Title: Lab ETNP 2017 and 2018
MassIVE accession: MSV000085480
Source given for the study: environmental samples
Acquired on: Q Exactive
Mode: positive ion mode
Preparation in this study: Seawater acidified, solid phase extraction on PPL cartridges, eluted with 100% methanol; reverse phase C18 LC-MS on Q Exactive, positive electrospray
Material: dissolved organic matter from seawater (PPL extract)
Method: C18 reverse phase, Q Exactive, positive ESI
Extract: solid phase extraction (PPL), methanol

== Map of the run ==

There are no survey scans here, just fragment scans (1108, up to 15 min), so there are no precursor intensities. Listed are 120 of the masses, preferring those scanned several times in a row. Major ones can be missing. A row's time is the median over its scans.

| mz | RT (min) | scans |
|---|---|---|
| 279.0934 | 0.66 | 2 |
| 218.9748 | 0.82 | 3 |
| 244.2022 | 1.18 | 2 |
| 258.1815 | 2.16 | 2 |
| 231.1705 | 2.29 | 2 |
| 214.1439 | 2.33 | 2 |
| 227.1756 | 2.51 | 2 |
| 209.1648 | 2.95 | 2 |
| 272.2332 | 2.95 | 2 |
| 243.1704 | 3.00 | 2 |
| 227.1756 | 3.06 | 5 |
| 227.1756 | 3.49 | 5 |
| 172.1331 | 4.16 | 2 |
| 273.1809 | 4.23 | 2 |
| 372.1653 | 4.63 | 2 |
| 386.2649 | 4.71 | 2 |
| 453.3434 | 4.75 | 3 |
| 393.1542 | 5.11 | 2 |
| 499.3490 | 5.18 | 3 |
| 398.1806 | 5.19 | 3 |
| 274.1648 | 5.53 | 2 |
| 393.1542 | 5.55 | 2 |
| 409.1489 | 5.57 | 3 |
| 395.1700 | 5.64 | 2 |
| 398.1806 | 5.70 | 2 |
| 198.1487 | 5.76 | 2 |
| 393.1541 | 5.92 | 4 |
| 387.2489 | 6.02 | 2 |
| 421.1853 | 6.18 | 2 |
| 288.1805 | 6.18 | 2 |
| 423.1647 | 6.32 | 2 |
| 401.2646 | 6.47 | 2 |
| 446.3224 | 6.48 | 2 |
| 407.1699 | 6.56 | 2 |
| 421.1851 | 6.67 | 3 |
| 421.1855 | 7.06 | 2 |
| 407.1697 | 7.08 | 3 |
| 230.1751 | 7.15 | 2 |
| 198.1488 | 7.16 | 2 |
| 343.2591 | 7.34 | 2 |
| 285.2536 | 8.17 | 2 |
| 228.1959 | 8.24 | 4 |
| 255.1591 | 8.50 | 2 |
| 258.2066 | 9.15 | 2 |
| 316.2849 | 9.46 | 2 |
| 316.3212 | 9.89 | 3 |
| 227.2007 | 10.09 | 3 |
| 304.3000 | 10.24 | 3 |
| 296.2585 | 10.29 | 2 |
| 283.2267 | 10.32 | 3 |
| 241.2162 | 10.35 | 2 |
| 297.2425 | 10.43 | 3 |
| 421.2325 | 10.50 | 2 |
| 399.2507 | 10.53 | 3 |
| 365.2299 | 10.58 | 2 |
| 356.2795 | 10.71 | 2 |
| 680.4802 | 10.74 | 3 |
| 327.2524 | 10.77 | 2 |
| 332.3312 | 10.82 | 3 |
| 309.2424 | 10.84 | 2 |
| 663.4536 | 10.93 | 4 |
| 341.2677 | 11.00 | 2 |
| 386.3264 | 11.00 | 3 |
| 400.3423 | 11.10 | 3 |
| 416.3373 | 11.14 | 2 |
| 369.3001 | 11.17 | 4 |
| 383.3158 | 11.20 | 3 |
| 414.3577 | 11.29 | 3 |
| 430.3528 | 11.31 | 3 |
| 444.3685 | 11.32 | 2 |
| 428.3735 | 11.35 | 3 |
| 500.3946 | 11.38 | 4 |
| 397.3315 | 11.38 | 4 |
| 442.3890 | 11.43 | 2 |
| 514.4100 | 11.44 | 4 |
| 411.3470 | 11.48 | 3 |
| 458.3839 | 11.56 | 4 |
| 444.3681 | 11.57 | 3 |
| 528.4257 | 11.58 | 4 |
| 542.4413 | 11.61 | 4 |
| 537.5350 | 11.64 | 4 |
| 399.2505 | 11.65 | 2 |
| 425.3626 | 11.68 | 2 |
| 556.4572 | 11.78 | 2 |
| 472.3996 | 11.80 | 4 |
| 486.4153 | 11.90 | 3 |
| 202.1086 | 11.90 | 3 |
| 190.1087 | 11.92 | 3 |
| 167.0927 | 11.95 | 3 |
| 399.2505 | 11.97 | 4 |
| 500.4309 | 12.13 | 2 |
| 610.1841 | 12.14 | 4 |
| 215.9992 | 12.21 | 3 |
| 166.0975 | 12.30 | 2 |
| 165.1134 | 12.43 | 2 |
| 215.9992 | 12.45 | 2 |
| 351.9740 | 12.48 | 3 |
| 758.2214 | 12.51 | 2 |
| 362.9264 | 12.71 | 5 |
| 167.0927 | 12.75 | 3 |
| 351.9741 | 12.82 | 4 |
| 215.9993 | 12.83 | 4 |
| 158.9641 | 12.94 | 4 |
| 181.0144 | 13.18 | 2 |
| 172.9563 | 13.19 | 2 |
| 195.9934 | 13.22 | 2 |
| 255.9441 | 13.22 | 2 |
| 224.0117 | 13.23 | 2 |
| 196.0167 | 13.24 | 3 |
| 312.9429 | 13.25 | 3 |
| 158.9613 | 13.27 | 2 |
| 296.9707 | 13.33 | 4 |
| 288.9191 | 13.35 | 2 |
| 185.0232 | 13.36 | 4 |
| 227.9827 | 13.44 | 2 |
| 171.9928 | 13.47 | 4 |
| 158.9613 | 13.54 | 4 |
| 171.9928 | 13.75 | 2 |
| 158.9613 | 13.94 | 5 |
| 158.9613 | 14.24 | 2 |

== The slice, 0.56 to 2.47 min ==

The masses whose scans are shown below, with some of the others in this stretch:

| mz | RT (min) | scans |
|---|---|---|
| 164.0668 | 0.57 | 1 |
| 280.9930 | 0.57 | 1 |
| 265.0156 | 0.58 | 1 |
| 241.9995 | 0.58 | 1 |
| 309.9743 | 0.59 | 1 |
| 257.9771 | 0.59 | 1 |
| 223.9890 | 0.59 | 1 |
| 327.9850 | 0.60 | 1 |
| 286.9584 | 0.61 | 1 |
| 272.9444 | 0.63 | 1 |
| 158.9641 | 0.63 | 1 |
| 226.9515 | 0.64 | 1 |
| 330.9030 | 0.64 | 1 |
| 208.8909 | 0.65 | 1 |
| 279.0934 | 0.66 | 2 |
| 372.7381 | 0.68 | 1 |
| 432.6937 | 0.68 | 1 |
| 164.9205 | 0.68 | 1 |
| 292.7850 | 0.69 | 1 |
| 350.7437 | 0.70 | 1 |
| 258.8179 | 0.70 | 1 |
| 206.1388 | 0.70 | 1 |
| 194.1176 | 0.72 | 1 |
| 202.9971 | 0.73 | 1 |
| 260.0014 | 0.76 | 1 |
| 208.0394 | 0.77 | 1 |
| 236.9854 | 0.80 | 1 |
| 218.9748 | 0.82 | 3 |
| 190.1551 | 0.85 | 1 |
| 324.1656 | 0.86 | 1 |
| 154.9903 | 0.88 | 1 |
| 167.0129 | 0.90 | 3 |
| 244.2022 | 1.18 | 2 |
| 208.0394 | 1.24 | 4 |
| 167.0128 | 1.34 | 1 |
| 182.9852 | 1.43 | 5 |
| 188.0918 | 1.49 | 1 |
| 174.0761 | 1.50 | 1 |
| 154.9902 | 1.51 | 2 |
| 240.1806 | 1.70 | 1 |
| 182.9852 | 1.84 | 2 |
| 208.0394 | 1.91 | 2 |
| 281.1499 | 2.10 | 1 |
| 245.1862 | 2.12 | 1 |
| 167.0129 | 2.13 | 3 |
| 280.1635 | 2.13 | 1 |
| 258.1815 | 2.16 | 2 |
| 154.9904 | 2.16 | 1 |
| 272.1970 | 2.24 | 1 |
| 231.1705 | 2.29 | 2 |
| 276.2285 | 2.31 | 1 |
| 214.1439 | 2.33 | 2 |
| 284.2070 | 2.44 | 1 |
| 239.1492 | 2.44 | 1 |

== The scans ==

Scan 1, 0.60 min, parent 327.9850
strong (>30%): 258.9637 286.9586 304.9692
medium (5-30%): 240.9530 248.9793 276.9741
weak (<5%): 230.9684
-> Reads as inorganic or metal-containing ion. (p = 0.80)

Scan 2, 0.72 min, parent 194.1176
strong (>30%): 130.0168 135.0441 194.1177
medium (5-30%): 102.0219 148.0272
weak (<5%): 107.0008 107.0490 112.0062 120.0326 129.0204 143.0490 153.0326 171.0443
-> Tentative composition C11H16NO2+.

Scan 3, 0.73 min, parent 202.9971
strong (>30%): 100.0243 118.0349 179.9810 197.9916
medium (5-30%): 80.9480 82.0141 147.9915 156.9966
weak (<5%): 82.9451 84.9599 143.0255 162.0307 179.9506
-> Probably not a sample metabolite as such: magnesium adduct ion, MgC4H7N2O4S+. (p = 0.50)

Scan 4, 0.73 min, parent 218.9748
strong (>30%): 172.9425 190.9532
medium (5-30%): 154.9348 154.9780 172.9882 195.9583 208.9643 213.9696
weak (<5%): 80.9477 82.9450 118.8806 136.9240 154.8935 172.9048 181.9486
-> Reads as inorganic or metal-containing ion. (p = 0.80)

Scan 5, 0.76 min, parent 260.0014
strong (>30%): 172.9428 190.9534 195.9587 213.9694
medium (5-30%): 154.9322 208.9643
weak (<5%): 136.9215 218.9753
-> Reads as inorganic or metal-containing ion. (p = 0.80)

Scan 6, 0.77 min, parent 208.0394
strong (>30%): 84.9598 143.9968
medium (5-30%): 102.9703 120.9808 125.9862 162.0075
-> Probably not a sample metabolite as such: calcium adduct ion, CaC7H10N3O2+. (p = 0.80)

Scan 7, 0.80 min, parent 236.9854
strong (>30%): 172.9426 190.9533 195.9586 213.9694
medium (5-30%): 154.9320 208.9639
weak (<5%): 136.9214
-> Reads as inorganic or metal-containing ion. (p = 0.80)

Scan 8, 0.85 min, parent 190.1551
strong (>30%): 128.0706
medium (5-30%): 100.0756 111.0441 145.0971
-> Mass differences fit C2H7N to 145.0971. Fragments with one fitting formula: 145.0971 C6H13N2O2+, 100.0756 C5H10NO+. No formula scored well. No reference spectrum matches.

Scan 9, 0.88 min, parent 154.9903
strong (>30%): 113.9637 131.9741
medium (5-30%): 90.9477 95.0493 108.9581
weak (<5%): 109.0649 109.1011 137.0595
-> Probably not a sample metabolite as such: iron adduct ion, FeC4H7N2O+. (p = 0.92)

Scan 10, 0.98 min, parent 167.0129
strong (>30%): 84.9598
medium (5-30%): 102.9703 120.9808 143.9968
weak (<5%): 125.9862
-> Reads as inorganic or metal-containing ion. (p = 0.80)

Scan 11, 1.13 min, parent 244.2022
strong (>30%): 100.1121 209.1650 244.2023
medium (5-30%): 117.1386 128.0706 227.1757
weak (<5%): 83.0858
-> [M+H]+ of C12H25N3O2; best candidate, uncertain: N'-(6-aminohexyl)hexanediamide, NCCCCCCNC(=O)CCCCC(N)=O. (p = 0.52).
Chance of each structure for C12H25N3O2 [M+H]+:
0.52 N'-(6-aminohexyl)hexanediamide, NCCCCCCNC(=O)CCCCC(N)=O
0.48 something else
Fragment ions:
m/z 100.1121 C6H14N+
m/z 117.1386 C6H17N2+
m/z 128.0706 C6H10NO2+
m/z 209.1650 C12H21N2O+
m/z 227.1757 C12H23N2O2+
m/z 244.2023 C12H26N3O2+ precursor

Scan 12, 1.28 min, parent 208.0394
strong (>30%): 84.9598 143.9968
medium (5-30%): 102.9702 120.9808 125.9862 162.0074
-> Probably not a sample metabolite as such: calcium adduct ion, CaC7H10N3O2+. (p = 0.80)

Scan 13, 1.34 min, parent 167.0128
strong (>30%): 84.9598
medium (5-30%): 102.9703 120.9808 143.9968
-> Reads as inorganic or metal-containing ion. (p = 0.80)

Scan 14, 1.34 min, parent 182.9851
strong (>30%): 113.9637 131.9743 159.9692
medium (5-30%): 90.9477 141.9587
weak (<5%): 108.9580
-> Reads as inorganic or metal-containing ion. (p = 0.80)

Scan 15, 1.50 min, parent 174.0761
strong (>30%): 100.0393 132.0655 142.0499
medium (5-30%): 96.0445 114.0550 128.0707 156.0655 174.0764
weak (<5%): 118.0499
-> Likely formula C7H11NO4 ([M+H]+, ion C7H12NO4+). (p = 0.89).
Fragment ions:
m/z 96.0445 C5H6NO+
m/z 100.0393 C4H6NO2+
m/z 114.0550 C5H8NO2+
m/z 118.0499 C4H8NO3+
m/z 128.0707 C6H10NO2+
m/z 132.0655 C5H10NO3+
m/z 142.0499 C6H8NO3+
m/z 156.0655 C7H10NO3+
m/z 174.0764 C7H12NO4+ precursor

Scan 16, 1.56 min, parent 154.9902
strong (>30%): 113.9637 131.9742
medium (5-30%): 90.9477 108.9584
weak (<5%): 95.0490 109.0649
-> Probably not a sample metabolite as such: iron adduct ion, FeC4H7N2O+. (p = 0.92)

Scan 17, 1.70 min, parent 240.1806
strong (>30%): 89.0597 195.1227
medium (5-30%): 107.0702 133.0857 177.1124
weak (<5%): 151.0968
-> [M+NH4]+ of C10H22O5, probably 3,6,9,12-Tetraoxatetradecan-1-ol, CCOCCOCCOCCOCCO. (p = 0.73).
Chance of each structure for C10H22O5 [M+NH4]+:
0.73 3,6,9,12-Tetraoxatetradecan-1-ol, CCOCCOCCOCCOCCO
0.27 something else
Fragment ions:
m/z 89.0597 C4H9O2+
m/z 107.0702 C4H11O3+
m/z 151.0968 C6H15O4+
m/z 177.1124 C8H17O4+
m/z 195.1227 C8H19O5+

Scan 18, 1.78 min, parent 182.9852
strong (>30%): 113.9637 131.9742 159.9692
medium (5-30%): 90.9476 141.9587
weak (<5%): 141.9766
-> Reads as inorganic or metal-containing ion. (p = 0.80)

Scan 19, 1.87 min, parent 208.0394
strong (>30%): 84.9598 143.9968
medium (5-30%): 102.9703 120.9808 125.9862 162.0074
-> Probably not a sample metabolite as such: calcium adduct ion, CaC7H10N3O2+. (p = 0.80)

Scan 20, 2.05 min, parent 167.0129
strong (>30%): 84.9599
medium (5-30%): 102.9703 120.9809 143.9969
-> Reads as inorganic or metal-containing ion. (p = 0.80)

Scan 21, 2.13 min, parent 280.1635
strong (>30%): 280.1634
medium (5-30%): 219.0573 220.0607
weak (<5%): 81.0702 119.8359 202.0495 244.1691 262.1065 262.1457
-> Composition C12H23N3NaO3+; not identified further. This ion alone may not settle the call.

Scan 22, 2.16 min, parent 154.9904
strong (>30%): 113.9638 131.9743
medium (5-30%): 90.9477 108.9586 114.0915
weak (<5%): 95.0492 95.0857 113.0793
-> Probably not a sample metabolite as such: iron adduct ion, FeC4H7N2O+. (p = 0.92)

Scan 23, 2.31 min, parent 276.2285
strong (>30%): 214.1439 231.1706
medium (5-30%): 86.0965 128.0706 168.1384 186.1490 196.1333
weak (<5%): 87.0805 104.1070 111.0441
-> Mass differences fit C2H7N to 231.1706. Fragments with one fitting formula: 168.1384 C10H18NO+, 86.0965 C5H12N+. Tentative formulas, best first: C13H30N3O3+ 0.09. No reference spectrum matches.

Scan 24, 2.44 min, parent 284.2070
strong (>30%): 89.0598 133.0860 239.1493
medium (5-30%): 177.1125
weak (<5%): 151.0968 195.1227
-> [M+NH4]+ of C12H26O6; best candidate, uncertain: 3,6,9,12,15-Pentaoxaheptadecan-1-ol, CCOCCOCCOCCOCCOCCO. (p = 0.54).
Chance of each structure for C12H26O6 [M+NH4]+:
0.54 3,6,9,12,15-Pentaoxaheptadecan-1-ol, CCOCCOCCOCCOCCOCCO
0.46 something else
Fragment ions:
m/z 89.0598 C4H9O2+
m/z 133.0860 C6H13O3+
m/z 151.0968 C6H15O4+
m/z 195.1227 C8H19O5+
m/z 239.1493 C10H23O6+

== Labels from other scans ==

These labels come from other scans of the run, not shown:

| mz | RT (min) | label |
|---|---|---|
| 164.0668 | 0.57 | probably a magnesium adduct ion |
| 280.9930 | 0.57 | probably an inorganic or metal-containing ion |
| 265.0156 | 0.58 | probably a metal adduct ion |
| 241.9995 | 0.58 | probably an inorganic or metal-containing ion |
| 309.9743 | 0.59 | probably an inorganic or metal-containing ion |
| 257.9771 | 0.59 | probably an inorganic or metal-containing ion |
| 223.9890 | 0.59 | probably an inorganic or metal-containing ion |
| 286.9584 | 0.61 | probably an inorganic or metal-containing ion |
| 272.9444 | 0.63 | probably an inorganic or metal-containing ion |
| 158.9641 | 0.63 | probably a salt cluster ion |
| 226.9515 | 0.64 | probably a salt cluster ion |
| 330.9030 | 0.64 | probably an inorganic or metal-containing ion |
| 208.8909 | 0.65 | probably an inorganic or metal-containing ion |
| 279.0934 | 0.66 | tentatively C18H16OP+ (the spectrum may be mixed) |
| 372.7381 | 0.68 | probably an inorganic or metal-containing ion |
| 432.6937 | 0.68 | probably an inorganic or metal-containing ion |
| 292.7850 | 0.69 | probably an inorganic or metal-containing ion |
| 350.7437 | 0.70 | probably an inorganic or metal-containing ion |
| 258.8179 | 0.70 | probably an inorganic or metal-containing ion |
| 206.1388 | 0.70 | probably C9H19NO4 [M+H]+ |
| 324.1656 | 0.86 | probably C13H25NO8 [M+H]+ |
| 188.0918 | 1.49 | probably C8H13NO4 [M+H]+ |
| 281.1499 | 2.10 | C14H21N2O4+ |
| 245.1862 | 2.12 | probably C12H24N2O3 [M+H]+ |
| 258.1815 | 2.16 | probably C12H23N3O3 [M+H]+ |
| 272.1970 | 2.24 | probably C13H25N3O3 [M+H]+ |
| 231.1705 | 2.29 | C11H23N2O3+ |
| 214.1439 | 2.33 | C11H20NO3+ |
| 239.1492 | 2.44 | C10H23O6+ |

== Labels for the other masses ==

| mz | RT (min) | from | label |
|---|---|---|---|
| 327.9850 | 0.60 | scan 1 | probably an inorganic or metal-containing ion |
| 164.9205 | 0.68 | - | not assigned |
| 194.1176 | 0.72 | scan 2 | tentatively C11H16NO2+ |
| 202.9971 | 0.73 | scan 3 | probably a magnesium adduct ion |
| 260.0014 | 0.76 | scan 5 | probably an inorganic or metal-containing ion |
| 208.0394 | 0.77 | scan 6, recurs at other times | probably a calcium adduct ion (perhaps background, or a peak's tail) |
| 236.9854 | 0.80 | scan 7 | probably an inorganic or metal-containing ion |
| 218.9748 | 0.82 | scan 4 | probably an inorganic or metal-containing ion |
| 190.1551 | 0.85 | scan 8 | not assigned |
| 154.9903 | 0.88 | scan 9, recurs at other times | probably an iron adduct ion (perhaps background, or a peak's tail) |
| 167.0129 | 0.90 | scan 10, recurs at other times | probably an inorganic or metal-containing ion (perhaps background, or a peak's tail) |
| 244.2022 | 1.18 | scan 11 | tentatively N'-(6-aminohexyl)hexanediamide, C12H25N3O2 [M+H]+, usually a lab contaminant |
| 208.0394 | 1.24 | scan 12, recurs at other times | probably a calcium adduct ion (perhaps background, or a peak's tail) |
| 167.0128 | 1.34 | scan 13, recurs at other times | probably an inorganic or metal-containing ion (perhaps background, or a peak's tail) |
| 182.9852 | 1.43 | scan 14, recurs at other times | probably an inorganic or metal-containing ion (perhaps background, or a peak's tail) |
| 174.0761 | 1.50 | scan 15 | probably C7H11NO4 [M+H]+ |
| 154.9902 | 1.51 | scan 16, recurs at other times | probably an iron adduct ion (perhaps background, or a peak's tail) |
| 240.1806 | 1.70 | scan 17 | likely 3,6,9,12-Tetraoxatetradecan-1-ol, C10H22O5 [M+NH4]+, usually a lab contaminant |
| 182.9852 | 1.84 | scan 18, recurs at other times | probably an inorganic or metal-containing ion (perhaps background, or a peak's tail) |
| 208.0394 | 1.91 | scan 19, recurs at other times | probably a calcium adduct ion (perhaps background, or a peak's tail) |
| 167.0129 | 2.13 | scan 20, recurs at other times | probably an inorganic or metal-containing ion (perhaps background, or a peak's tail) |
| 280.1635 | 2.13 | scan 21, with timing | probably [M+Na]+ of the molecule that gives 258.1815 (C12H23N3O3) |
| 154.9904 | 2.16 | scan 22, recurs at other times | probably an iron adduct ion (perhaps background, or a peak's tail) |
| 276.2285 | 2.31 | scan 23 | not assigned |
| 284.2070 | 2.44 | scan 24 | tentatively 3,6,9,12,15-Pentaoxaheptadecan-1-ol, C12H26O6 [M+NH4]+, usually a lab contaminant |

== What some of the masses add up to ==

- At 2.16 min, 2 masses probably come from one molecule, C12H23N3O3: 258.1815 [M+H]+ and 280.1635 [M+Na]+.